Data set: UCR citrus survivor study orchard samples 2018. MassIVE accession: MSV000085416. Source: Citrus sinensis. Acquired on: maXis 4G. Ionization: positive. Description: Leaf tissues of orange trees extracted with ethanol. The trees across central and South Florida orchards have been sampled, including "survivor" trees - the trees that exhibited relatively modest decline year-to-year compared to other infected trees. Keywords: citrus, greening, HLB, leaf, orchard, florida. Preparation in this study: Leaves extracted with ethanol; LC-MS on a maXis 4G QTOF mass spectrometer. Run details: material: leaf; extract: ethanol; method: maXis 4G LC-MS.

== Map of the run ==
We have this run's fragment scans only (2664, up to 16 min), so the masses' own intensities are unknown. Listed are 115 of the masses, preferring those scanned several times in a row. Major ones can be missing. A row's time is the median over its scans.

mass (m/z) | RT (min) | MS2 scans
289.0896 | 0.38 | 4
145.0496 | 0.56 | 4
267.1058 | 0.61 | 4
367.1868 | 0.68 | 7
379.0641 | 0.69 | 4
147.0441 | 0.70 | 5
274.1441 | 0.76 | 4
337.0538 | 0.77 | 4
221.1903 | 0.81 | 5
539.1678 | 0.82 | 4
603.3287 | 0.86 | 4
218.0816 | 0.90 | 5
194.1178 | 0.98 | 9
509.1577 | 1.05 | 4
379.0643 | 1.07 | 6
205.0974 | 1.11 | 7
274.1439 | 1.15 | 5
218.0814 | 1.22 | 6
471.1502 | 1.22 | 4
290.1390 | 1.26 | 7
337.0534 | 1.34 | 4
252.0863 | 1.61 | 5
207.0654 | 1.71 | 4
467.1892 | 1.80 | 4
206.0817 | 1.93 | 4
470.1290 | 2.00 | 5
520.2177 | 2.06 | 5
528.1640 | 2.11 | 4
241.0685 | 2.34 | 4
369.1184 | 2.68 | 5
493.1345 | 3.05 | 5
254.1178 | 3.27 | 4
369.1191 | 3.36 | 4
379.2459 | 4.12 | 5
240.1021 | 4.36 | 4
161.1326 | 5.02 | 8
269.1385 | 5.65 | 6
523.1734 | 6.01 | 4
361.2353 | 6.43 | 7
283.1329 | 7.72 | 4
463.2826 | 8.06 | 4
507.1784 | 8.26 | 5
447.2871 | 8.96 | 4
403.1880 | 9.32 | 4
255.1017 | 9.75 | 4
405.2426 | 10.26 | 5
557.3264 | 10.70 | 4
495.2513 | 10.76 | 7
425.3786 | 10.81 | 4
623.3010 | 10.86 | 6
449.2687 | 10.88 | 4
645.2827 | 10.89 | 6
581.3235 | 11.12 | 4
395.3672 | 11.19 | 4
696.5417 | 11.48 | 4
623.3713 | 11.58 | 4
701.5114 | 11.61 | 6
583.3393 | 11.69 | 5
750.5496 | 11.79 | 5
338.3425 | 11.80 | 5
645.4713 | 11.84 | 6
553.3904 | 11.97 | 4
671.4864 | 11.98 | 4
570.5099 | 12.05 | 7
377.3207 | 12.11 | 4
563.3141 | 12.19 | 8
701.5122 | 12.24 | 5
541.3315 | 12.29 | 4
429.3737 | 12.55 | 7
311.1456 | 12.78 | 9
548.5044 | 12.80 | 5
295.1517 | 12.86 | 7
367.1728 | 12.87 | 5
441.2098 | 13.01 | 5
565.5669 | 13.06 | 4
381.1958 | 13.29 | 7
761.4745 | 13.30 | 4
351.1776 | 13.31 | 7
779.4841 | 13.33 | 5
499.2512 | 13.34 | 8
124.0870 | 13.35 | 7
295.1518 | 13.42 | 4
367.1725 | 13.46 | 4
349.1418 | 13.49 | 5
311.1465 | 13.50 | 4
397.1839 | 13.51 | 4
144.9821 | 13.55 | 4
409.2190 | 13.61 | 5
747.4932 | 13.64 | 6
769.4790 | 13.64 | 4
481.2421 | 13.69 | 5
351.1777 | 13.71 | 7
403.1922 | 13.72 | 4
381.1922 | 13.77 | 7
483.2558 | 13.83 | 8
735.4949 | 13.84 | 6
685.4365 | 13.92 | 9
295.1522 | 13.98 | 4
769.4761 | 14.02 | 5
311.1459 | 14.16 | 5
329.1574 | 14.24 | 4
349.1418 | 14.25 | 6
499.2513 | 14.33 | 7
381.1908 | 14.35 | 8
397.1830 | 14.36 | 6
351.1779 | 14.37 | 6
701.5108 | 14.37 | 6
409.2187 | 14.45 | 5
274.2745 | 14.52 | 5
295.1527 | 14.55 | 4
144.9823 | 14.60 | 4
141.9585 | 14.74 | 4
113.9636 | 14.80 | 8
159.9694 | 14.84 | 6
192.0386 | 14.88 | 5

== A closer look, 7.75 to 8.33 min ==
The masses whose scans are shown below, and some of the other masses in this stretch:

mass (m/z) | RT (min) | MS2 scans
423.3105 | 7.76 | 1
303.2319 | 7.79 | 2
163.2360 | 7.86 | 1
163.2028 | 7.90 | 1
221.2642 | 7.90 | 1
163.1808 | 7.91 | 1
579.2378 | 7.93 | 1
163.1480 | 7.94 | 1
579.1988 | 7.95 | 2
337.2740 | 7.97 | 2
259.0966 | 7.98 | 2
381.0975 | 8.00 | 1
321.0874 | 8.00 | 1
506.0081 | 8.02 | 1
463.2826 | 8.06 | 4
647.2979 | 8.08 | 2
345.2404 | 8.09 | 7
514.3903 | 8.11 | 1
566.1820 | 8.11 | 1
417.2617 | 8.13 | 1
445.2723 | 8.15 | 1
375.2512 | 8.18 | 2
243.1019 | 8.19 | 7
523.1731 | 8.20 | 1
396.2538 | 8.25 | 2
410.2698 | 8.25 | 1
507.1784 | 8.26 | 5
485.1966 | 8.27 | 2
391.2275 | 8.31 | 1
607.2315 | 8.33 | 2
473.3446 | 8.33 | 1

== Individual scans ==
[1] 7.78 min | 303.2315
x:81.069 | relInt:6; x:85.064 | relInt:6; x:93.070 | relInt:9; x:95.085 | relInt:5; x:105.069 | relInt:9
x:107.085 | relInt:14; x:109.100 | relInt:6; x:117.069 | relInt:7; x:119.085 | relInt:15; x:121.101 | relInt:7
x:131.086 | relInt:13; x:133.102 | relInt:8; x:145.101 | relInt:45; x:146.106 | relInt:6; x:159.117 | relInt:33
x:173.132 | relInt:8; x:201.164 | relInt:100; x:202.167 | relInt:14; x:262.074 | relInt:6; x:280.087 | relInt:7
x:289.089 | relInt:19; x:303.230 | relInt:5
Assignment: The ion is C20H31O2+. Likely class: Prenol lipids.

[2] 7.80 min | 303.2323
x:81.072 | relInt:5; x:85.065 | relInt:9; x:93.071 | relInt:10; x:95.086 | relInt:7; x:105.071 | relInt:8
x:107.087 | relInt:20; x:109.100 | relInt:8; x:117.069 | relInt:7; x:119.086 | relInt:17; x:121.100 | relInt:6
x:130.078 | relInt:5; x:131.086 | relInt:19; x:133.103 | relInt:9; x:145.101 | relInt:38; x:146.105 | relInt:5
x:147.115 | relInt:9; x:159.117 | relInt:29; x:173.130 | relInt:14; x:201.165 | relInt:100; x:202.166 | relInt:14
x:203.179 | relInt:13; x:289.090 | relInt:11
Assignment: The ion is C20H31O2+. Likely class: Prenol lipids.

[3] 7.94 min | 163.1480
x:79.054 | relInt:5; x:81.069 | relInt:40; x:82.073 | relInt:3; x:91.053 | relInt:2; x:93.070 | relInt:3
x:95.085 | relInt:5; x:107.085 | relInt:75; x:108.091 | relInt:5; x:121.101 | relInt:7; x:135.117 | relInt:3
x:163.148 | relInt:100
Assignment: The ion is C12H19+.

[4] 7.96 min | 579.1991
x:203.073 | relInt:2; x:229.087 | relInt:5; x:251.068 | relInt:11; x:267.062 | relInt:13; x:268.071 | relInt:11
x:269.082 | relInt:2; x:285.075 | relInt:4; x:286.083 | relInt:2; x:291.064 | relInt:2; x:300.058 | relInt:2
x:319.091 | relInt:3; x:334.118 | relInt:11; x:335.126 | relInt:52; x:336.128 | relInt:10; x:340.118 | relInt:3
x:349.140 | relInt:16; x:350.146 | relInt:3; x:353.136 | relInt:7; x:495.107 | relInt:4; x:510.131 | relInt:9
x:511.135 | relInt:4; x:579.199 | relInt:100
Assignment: C33H32NaO8+; most likely C33H32O8 as [M+Na]+. No structure assigned.
Ranked candidates for C33H32O8 [M+Na]+: C=CC(C)(C)c1c2c(c(OC3c4c(ccc5ccc(=O)oc45)OC(C)(C)C3O)c3ccc(=O)oc13)C=CC(C)(C)O2: 0.09 | C=CC(C)(C)c1c2c(cc3ccc(=O)oc13)C(OC1c3c(ccc4ccc(=O)oc34)OC(C)(C)C1O)=CC(C)(C)O2: 0.03 | something else: 0.88

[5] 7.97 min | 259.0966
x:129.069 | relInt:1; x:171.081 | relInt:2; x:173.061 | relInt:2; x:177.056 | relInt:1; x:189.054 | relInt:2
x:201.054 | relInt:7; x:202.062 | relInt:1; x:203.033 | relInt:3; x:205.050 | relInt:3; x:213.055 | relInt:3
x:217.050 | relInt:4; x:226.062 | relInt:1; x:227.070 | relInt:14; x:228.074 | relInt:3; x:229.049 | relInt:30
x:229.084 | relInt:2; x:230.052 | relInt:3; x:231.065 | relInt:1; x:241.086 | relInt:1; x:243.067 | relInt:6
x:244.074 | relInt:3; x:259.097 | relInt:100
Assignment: C15H15O4+; most likely C15H14O4 as [M+H]+. No structure assigned. Likely class: Coumarins and derivatives.
Ranked candidates for C15H14O4 [M+H]+: Xanthoxyletin, COc1c2c(cc3oc(=O)ccc13)OC(C)(C)C=C2: 0.24 | 5-Methoxyseselin, COc1cc2c(c3oc(=O)ccc13)C=CC(C)(C)O2: 0.07 | something else: 0.69

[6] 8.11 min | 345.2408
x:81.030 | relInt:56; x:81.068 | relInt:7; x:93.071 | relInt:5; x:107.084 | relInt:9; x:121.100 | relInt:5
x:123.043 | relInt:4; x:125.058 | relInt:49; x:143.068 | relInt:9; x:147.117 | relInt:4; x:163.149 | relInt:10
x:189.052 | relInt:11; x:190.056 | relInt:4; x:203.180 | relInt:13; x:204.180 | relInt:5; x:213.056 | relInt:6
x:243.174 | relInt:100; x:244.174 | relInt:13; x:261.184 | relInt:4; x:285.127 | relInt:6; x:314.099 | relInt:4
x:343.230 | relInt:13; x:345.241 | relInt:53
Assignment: C20H34NaO3+; most likely C20H34O3 as [M+Na]+. No structure assigned.
Ranked candidates for C20H34O3 [M+Na]+: CC(C)CC(=O)OC1CC2(C)OC(C)(C)C1CC1C(C)CCC12: 0.11 | CC1=CCC2(C)CCC(O)(C(C)C)C2C(OC(=O)CC(C)C)C1: 0.05 | CCC(C)C(=O)OC(C)(C)C12CC3CC(C1)C(C(C)(C)O)(C3)C2: 0.04 | something else: 0.80

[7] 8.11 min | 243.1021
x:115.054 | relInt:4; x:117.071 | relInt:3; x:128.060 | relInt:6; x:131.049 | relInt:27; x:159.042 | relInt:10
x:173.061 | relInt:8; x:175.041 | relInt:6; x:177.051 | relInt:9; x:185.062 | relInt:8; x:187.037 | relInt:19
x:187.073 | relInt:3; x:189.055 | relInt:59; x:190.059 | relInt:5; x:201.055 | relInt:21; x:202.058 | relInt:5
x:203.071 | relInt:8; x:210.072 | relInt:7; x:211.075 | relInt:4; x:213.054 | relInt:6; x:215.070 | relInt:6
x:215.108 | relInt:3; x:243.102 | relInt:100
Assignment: The ion is C15H15O3+. This scan alone may not settle the call.
Ranked candidates for C15H16O4 [M+H-H2O]+: Auraptenol, C=C(C)C(O)Cc1c(OC)ccc2ccc(=O)oc12: 0.19 | something else: 0.81

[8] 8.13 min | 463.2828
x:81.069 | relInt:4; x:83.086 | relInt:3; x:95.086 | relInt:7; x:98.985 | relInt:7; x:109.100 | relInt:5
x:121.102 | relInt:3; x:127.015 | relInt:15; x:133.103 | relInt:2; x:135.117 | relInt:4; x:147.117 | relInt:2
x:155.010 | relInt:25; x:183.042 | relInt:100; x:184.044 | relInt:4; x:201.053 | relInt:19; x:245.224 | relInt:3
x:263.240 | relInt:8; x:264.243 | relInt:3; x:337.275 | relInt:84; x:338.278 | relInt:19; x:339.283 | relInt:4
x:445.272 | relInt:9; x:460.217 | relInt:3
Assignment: [M+H]+ of C23H43O7P; a weak lead is CCCCCC=CCC=CCCCCCCCC(=O)OCC(O)COP(=O)(O)OCC or something close to it. Likely class: Glycerophospholipids.
Ranked candidates for C23H43O7P [M+H]+: CCCCCC=CCC=CCCCCCCCC(=O)OCC(O)COP(=O)(O)OCC: 0.41 | CCCCCC=CCC=CCCCCCCCC(=O)OC(CO)COP(=O)(O)OCC (in silico): 0.05 | something else: 0.54

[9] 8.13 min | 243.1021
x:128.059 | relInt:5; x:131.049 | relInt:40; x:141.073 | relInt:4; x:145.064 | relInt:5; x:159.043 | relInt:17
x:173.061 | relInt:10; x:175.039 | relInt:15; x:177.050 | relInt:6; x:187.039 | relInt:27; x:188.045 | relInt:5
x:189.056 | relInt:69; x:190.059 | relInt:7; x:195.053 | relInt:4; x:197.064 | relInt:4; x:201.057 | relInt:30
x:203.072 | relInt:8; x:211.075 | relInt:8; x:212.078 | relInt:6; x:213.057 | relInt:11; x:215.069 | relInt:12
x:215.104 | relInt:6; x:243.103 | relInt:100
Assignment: Mass differences fit CH4O to 211.075, C4H8 to 187.039, C5H8 to 175.039.

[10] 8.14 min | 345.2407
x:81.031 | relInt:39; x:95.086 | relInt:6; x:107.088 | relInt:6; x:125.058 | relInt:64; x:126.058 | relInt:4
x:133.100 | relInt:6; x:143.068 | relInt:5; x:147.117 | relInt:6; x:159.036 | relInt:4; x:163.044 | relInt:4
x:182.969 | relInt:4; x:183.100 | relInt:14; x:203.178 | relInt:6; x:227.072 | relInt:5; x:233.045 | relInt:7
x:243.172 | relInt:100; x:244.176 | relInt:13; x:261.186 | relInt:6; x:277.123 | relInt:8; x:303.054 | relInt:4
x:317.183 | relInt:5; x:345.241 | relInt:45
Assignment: C20H34NaO3+; most likely C20H34O3 as [M+Na]+. No structure assigned.
Ranked candidates for C20H34O3 [M+Na]+: CC(C)CC(=O)OC1CC2(C)OC(C)(C)C1CC1C(C)CCC12: 0.11 | CC1=CCC2(C)CCC(O)(C(C)C)C2C(OC(=O)CC(C)C)C1: 0.05 | CCC(C)C(=O)OC(C)(C)C12CC3CC(C1)C(C(C)(C)O)(C3)C2: 0.04 | something else: 0.80

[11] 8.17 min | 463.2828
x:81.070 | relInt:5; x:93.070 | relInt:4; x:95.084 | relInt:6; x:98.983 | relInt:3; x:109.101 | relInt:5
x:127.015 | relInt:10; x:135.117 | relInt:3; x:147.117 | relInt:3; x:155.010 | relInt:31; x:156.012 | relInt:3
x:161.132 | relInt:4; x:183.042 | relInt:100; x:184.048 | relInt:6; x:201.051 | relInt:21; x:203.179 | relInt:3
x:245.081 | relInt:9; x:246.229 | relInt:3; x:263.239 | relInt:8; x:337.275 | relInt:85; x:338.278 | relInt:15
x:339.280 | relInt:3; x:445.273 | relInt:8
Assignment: [M+H]+ of C23H43O7P; a weak lead is CCCCCC=CCC=CCCCCCCCC(=O)OCC(O)COP(=O)(O)OCC or something close to it. Likely class: Glycerophospholipids.
Ranked candidates for C23H43O7P [M+H]+: CCCCCC=CCC=CCCCCCCCC(=O)OCC(O)COP(=O)(O)OCC: 0.41 | CCCCCC=CCC=CCCCCCCCC(=O)OC(CO)COP(=O)(O)OCC (in silico): 0.05 | something else: 0.54

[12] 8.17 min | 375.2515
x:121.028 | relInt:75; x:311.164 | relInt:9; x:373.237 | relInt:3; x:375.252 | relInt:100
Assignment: Tentative composition C21H36NaO4+. Another ion of the same compound would help confirm this.

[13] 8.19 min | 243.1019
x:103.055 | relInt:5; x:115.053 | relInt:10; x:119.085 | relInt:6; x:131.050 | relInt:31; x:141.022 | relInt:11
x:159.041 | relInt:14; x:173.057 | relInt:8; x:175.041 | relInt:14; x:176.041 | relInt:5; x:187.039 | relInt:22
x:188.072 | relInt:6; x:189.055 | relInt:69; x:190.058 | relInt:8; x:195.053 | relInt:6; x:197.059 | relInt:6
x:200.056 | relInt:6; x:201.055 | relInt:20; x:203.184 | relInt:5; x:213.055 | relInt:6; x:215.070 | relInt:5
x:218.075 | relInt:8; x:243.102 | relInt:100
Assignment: The ion is C15H15O3+. This scan alone may not settle the call.
Ranked candidates: Auraptenol, C=C(C)C(O)Cc1c(OC)ccc2ccc(=O)oc12 as [M+H-H2O]+: 0.20 | 7-prop-2-enoxy-8-prop-2-enylchromen-2-one, C=CCOc1ccc2ccc(=O)oc2c1CC=C as [M+H]+: 0.04 | something else: 0.76

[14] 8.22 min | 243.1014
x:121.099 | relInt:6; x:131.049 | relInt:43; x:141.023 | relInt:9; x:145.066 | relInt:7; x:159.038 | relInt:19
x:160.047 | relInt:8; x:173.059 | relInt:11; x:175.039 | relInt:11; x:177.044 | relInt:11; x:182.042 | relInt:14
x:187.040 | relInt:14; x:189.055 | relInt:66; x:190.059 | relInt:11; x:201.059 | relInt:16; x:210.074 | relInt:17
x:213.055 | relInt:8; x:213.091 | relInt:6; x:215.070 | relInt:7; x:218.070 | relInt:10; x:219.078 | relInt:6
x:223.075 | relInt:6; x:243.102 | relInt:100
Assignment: The ion is C15H15O3+. Likely class: Coumarins and derivatives.
Ranked candidates for C15H16O4 [M+H-H2O]+: Auraptenol, C=C(C)C(O)Cc1c(OC)ccc2ccc(=O)oc12: 0.21 | something else: 0.79

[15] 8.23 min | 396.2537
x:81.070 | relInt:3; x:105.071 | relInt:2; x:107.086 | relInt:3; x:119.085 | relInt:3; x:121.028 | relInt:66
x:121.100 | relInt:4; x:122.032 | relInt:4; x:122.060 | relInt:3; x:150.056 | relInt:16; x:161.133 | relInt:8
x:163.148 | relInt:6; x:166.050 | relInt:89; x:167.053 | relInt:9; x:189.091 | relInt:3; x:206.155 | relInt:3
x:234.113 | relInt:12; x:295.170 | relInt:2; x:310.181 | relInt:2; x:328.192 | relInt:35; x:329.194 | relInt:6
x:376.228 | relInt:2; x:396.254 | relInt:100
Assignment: Tentative composition C25H34NO3+.

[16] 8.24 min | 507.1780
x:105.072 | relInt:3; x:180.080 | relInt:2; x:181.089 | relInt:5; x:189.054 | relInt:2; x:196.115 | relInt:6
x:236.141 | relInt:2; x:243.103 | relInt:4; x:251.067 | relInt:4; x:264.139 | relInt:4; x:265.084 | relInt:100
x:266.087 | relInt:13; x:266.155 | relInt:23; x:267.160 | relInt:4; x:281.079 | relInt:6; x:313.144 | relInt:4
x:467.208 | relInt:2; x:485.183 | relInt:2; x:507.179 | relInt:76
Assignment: Tentative composition C30H28NaO6+.

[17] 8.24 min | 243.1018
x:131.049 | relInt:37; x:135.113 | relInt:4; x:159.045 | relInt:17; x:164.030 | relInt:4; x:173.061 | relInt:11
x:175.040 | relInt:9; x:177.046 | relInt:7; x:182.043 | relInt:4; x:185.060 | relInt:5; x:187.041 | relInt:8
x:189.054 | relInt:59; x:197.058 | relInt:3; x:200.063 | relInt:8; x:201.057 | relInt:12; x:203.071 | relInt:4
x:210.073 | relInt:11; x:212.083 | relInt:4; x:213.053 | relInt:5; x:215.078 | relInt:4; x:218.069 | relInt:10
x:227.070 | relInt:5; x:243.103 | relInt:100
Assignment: The ion is C15H15O3+. Likely class: Coumarins and derivatives.

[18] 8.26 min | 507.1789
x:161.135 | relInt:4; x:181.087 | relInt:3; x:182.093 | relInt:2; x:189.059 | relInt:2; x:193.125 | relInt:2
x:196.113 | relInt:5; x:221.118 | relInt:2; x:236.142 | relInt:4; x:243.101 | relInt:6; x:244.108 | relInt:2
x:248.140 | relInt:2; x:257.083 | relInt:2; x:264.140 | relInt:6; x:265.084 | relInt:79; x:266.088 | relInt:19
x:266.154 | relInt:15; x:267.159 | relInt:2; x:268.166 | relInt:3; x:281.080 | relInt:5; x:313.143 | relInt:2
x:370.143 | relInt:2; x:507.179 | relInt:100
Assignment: Tentative composition C30H28NaO6+.

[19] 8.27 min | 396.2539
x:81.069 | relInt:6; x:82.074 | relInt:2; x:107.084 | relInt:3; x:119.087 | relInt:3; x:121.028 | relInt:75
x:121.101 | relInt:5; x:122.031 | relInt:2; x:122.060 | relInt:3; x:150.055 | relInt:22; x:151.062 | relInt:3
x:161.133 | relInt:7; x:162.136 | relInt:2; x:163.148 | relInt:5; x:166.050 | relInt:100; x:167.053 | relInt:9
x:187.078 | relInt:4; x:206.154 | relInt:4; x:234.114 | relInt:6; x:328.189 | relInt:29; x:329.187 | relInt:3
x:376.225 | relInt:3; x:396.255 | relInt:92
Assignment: Tentative composition C25H34NO3+.

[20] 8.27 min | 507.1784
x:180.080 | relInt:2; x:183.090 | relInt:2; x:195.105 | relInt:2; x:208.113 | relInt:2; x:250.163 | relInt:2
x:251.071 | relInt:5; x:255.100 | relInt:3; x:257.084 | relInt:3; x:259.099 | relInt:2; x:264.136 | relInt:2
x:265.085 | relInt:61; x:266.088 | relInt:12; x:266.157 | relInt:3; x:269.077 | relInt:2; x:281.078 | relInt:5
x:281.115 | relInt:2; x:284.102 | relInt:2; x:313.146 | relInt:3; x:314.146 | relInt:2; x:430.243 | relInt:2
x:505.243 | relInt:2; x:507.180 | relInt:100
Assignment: Tentative composition C30H28NaO6+.

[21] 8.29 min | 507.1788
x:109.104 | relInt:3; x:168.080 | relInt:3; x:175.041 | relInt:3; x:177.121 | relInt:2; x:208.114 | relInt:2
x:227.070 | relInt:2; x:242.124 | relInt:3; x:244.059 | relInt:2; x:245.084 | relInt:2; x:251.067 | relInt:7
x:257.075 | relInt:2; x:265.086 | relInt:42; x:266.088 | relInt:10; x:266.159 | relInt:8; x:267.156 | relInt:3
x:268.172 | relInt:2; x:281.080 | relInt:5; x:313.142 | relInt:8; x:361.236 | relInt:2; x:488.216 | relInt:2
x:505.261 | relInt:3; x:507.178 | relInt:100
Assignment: Tentative composition C30H28NaO6+. This scan alone may not settle the call.

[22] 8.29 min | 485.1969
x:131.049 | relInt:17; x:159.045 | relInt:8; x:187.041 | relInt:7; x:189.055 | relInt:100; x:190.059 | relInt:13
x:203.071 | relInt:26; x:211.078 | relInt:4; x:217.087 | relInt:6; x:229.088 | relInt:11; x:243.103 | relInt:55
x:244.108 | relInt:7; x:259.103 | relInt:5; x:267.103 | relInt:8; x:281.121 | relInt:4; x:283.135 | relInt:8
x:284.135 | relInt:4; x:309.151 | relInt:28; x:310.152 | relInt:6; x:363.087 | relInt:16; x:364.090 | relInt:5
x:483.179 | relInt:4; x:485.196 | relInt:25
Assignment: The ion is C30H29O6+. Likely class: Coumarins and derivatives.

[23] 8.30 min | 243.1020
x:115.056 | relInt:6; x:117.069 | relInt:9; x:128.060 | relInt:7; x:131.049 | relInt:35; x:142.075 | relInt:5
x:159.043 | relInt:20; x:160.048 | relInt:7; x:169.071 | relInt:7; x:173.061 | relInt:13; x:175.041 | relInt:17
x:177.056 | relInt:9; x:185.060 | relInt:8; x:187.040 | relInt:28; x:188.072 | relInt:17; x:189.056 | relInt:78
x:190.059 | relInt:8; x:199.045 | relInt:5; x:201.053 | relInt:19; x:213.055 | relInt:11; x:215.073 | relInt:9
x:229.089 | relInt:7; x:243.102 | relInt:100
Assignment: The ion is C15H15O3+. This scan alone may not settle the call.

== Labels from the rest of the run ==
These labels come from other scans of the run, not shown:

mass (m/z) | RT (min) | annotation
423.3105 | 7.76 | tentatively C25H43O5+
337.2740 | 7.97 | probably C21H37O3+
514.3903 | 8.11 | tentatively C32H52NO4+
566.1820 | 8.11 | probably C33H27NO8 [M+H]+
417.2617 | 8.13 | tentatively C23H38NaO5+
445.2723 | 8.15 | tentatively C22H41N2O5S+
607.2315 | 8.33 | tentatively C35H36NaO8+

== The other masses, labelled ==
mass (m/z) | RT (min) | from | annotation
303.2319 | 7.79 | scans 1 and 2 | C20H31O2+
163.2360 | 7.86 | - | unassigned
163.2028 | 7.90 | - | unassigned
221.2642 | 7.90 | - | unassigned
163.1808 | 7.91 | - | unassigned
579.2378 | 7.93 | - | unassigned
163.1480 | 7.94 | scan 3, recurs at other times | C12H19+ (perhaps background, or a peak's tail)
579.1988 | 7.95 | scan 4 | probably C33H32O8 [M+Na]+
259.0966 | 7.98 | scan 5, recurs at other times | probably C15H14O4 [M+H]+ (perhaps background, or a peak's tail)
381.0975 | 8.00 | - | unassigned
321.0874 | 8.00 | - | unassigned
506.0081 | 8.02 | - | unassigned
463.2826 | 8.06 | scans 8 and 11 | tentatively CCCCCC=CCC=CCCCCCCCC(=O)OCC(O)COP(=O)(O)OCC or an isomer, C23H43O7P [M+H]+
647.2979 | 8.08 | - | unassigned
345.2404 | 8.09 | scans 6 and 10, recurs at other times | probably C20H34O3 [M+Na]+ (perhaps background, or a peak's tail)
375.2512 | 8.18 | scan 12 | tentatively C21H36NaO4+
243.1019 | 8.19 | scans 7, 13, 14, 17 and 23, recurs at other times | probably C15H15O3+ (perhaps background, or a peak's tail)
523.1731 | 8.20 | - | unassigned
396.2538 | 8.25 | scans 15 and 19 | tentatively C25H34NO3+
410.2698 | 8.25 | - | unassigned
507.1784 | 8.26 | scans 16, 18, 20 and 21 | tentatively C30H28NaO6+
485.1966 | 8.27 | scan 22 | C30H29O6+
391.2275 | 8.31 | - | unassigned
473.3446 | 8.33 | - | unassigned